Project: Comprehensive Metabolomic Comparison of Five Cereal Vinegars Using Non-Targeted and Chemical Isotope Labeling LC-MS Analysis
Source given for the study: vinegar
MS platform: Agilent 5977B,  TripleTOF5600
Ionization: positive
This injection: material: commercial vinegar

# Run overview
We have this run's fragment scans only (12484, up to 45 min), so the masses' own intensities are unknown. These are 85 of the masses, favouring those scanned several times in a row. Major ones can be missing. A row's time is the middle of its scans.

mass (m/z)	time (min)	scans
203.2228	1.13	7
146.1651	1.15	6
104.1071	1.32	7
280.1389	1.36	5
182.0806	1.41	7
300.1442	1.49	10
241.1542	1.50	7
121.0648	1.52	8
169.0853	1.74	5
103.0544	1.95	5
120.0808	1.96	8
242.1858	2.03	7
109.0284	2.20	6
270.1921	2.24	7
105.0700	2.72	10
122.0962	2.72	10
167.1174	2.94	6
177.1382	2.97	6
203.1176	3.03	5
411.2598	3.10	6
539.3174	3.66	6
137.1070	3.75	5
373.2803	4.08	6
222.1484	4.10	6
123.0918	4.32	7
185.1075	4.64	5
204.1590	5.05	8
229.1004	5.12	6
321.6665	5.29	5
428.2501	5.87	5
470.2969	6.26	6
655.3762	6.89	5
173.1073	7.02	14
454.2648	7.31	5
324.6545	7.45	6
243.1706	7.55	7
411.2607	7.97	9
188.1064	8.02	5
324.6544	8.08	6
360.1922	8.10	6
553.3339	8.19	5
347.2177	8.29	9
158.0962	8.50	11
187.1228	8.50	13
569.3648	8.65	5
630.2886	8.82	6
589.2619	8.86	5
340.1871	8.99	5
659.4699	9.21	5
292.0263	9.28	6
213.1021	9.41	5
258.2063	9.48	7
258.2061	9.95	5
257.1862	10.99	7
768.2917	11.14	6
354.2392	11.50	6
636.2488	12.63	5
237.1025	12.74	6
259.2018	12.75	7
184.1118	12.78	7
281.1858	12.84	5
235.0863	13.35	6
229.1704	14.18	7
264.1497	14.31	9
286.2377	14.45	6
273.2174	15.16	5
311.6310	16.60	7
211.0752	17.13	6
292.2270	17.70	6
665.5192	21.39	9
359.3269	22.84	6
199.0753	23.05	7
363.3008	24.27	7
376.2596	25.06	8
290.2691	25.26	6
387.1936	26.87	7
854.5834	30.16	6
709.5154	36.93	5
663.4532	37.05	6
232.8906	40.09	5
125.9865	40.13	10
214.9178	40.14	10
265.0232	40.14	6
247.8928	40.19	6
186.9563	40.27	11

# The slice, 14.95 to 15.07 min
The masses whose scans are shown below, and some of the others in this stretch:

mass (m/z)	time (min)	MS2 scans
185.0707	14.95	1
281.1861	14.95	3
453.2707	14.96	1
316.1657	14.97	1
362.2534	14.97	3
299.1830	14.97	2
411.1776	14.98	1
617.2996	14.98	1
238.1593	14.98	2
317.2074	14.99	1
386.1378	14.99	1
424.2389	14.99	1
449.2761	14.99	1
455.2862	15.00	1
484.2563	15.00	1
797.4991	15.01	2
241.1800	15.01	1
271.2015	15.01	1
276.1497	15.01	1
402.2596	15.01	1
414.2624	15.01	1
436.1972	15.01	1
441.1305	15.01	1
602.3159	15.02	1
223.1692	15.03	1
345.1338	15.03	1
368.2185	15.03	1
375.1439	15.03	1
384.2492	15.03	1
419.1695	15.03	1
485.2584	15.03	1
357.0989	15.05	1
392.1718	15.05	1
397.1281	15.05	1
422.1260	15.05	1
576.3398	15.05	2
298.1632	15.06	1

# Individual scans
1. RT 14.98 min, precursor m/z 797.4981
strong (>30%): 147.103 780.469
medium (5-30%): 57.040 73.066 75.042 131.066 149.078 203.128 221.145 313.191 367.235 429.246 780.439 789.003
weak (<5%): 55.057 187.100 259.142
Precursor loses NH3 to 780.469. Fragments with one fitting formula: 73.066 C4H9O+. No formula scored well. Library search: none.

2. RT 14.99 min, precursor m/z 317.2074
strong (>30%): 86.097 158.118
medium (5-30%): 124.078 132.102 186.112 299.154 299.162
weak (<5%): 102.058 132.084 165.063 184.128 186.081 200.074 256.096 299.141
Ion C15H29N2O5+, likely [M+H]+ of C15H28N2O5; structure open. Class: Carboxylic acids and derivatives.
Peaks:
86.097: C5H12N+
132.102: C6H14NO2+
158.118: C8H16NO2+
186.112: C9H16NO3+

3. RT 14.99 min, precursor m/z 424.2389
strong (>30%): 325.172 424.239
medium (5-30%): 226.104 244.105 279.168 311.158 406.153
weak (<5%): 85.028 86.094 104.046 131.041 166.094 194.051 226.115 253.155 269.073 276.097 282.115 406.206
Tentative composition C19H35N3NaO6+. Another ion of the same compound would help confirm this.
Peaks:
166.094: C6H13N3NaO+
226.115: C8H17N3NaO3+
269.073: C9H14N2NaO6+
325.172: C14H26N2NaO5+ loss of C5H9NO
424.239: precursor

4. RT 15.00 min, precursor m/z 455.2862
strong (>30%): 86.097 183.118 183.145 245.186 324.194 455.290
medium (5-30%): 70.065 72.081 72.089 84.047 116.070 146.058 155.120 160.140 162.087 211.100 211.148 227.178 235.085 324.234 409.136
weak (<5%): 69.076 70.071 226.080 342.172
Fragments with one fitting formula: 116.070 C5H10NO2+, 86.097 C5H12N+, 72.081 C4H10N+, 70.065 C4H8N+. No formula scored well. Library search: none.

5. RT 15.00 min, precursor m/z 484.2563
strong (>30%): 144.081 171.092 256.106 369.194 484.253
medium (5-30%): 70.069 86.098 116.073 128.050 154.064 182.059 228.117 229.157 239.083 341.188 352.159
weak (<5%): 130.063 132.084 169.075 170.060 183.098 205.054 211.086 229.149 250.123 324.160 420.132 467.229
Fragments with one fitting formula: 144.081 C10H10N+, 128.050 C9H6N+. No formula scored well. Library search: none.

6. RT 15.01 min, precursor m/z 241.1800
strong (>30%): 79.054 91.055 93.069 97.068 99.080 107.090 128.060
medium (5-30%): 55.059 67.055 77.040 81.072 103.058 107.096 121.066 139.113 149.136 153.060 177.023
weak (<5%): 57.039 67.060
Tentative composition C14H25O3+.
Peaks:
67.055: C5H7+
79.054: C6H7+
91.055: C7H7+
93.069: C7H9+
99.080: C6H11O+
121.066: C8H9O+
139.113: C9H15O+

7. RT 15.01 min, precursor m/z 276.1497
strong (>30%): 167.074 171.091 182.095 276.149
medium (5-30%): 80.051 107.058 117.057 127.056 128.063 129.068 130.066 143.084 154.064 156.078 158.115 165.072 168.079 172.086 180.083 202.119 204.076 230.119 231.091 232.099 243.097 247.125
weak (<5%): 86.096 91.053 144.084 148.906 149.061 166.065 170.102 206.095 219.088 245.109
Ion C18H18N3+, likely [M+H]+ of C18H17N3; structure open.
Peaks:
80.051: C5H6N+
128.063: C10H8+•
130.066: C9H8N+
166.065: C12H8N+
167.074: C12H9N+•
171.091: C11H11N2+
172.086: C10H10N3+
206.095: C15H12N+ loss of C3H6N2
231.091: C16H11N2+ loss of C2H7N
232.099: C16H12N2+•
245.109: C17H13N2+ loss of CH5N
247.125: C17H15N2+ loss of CH3N
276.149: precursor

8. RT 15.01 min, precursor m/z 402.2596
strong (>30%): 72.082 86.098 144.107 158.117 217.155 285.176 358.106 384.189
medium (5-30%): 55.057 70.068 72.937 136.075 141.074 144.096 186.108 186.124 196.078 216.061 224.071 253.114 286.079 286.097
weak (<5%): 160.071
Tentative composition C19H36N3O6+. Some main peaks are unassigned, so the spectrum may be mixed.

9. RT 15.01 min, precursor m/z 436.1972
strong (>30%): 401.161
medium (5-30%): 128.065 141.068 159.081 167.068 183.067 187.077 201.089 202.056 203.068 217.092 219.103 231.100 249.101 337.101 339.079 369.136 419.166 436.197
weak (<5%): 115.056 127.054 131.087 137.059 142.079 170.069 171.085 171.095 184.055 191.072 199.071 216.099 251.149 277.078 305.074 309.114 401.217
Tentative composition C22H30NO8+. This scan alone may not settle the call.
Peaks:
159.081: C11H11O+
183.067: C12H9NO+•
202.056: C4H12NO8+
219.103: C16H13N+•
231.100: C14H15O3+
309.114: C19H17O4+
369.136: C21H21O6+
401.161: C22H25O7+ loss of H2O + NH3
436.197: precursor

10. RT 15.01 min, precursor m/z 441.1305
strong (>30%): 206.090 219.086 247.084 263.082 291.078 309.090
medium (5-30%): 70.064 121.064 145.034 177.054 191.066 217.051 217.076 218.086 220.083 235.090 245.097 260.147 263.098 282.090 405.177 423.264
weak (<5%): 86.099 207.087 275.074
Precursor loses C5H8O4 to 309.090. Fragments with one fitting formula: 70.064 C4H8N+. No formula scored well. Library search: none.

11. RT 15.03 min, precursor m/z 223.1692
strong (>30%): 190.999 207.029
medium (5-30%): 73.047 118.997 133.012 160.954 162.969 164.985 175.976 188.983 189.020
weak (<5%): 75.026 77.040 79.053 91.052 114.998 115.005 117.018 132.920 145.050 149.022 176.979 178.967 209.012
Tentative composition C14H23O2+. Another ion of the same compound would help confirm this. Some main peaks are unassigned, so the spectrum may be mixed.

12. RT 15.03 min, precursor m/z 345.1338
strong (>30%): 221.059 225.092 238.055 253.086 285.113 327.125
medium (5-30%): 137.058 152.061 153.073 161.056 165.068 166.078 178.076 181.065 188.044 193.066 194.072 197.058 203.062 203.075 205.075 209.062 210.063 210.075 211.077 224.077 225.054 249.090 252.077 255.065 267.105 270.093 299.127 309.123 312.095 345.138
Ion C19H21O6+, likely [M+H]+ of C19H20O6; structure open.
Peaks:
166.078: C13H10+•
181.065: C13H9O+
193.066: C14H9O+
194.072: C14H10O+•
211.077: C14H11O2+
225.054: C14H9O3+
225.092: C15H13O2+
249.090: C17H13O2+
252.077: C16H12O3+•
253.086: C16H13O3+ loss of C3H8O3
255.065: C15H11O4+ loss of C4H10O2
285.113: C17H17O4+ loss of C2H4O2
299.127: C18H19O4+ loss of CH2O2
327.125: C19H19O5+ loss of H2O

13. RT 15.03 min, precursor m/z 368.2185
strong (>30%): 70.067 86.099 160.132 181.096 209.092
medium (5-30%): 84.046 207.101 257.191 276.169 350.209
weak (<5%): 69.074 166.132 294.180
Ion C18H30N3O5+, likely [M+H]+ of C18H29N3O5; structure open.
Peaks:
160.132: C8H18NO2+
181.096: C9H13N2O2+
207.101: C12H15O3+
209.092: C10H13N2O3+
276.169: C15H22N3O2+ loss of C3H8O3
350.209: C18H28N3O4+ loss of H2O

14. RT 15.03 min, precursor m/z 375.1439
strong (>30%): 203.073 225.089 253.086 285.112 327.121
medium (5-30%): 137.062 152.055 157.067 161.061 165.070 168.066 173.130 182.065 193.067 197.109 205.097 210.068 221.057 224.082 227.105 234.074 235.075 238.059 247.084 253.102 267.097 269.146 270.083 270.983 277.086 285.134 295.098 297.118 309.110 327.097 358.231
Tentative composition C20H23O7+. This scan alone may not settle the call.

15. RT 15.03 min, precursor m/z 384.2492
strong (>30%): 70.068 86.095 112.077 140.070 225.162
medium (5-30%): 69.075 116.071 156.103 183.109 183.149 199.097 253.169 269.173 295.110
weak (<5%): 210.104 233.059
Ion C19H34N3O5+, likely [M+H]+ of C19H33N3O5; structure open.
Peaks:
112.077: C6H10NO+
116.071: C5H10NO2+
140.070: C7H10NO2+
156.103: C8H14NO2+
183.149: C10H19N2O+
199.097: C10H15O4+
253.169: C17H21N2+
Ranked candidates for C19H33N3O5 [M+H]+:
CCC(C)C(NC(=O)C(NC(=O)C1CCCN1C(C)=O)C(C)CC)C(=O)O (in silico) 0.10
CCC(C)C(NC(=O)C(CC(C)C)NC(=O)C1CCCN1C(C)=O)C(=O)O (in silico) 0.04
CC(=O)N1CCCC1C(=O)NC(CC(C)C)C(=O)NC(CC(C)C)C(=O)O (in silico) 0.03
none of these 0.83

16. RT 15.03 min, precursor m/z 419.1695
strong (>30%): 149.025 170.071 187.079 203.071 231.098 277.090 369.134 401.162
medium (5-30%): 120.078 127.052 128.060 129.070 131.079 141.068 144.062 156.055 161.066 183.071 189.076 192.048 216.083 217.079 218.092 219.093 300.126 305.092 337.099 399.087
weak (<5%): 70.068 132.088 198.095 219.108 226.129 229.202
Tentative composition C22H27O8+. This scan alone may not settle the call.

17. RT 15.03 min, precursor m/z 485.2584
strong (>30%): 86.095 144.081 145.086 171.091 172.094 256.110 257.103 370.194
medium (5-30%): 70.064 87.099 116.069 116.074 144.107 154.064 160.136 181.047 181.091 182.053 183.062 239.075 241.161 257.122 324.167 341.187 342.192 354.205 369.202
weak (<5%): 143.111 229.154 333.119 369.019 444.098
Fragments with one fitting formula: 171.091 C11H11N2+, 144.081 C10H10N+, 86.095 C5H12N+, 70.064 C4H8N+. No formula scored well. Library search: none.

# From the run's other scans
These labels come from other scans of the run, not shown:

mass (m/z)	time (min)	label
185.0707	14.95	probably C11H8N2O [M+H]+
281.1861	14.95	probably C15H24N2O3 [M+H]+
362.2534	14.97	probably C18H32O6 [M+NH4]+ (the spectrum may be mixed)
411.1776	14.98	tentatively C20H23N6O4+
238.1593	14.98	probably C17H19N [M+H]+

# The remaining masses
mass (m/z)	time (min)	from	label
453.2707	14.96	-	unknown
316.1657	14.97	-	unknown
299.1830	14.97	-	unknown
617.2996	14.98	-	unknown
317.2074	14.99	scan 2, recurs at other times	probably C15H28N2O5 [M+H]+ (perhaps background, or a peak's tail)
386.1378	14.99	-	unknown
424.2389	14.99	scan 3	tentatively C19H35N3NaO6+
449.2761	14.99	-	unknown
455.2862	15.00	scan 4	unknown
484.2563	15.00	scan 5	unknown
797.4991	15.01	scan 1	unknown
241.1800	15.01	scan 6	tentatively C14H25O3+
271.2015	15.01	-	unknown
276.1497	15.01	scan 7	probably C18H17N3 [M+H]+
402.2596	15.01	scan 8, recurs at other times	tentatively C19H36N3O6+ (the spectrum may be mixed) (perhaps background, or a peak's tail)
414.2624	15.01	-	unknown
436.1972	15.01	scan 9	tentatively C22H30NO8+
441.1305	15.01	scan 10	unknown
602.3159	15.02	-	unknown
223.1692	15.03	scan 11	tentatively C14H23O2+ (the spectrum may be mixed)
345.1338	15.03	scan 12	probably C19H20O6 [M+H]+
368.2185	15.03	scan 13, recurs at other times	probably C18H29N3O5 [M+H]+ (perhaps background, or a peak's tail)
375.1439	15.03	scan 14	tentatively C20H23O7+
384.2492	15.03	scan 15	probably C19H33N3O5 [M+H]+
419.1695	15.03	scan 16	tentatively C22H27O8+
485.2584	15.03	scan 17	unknown
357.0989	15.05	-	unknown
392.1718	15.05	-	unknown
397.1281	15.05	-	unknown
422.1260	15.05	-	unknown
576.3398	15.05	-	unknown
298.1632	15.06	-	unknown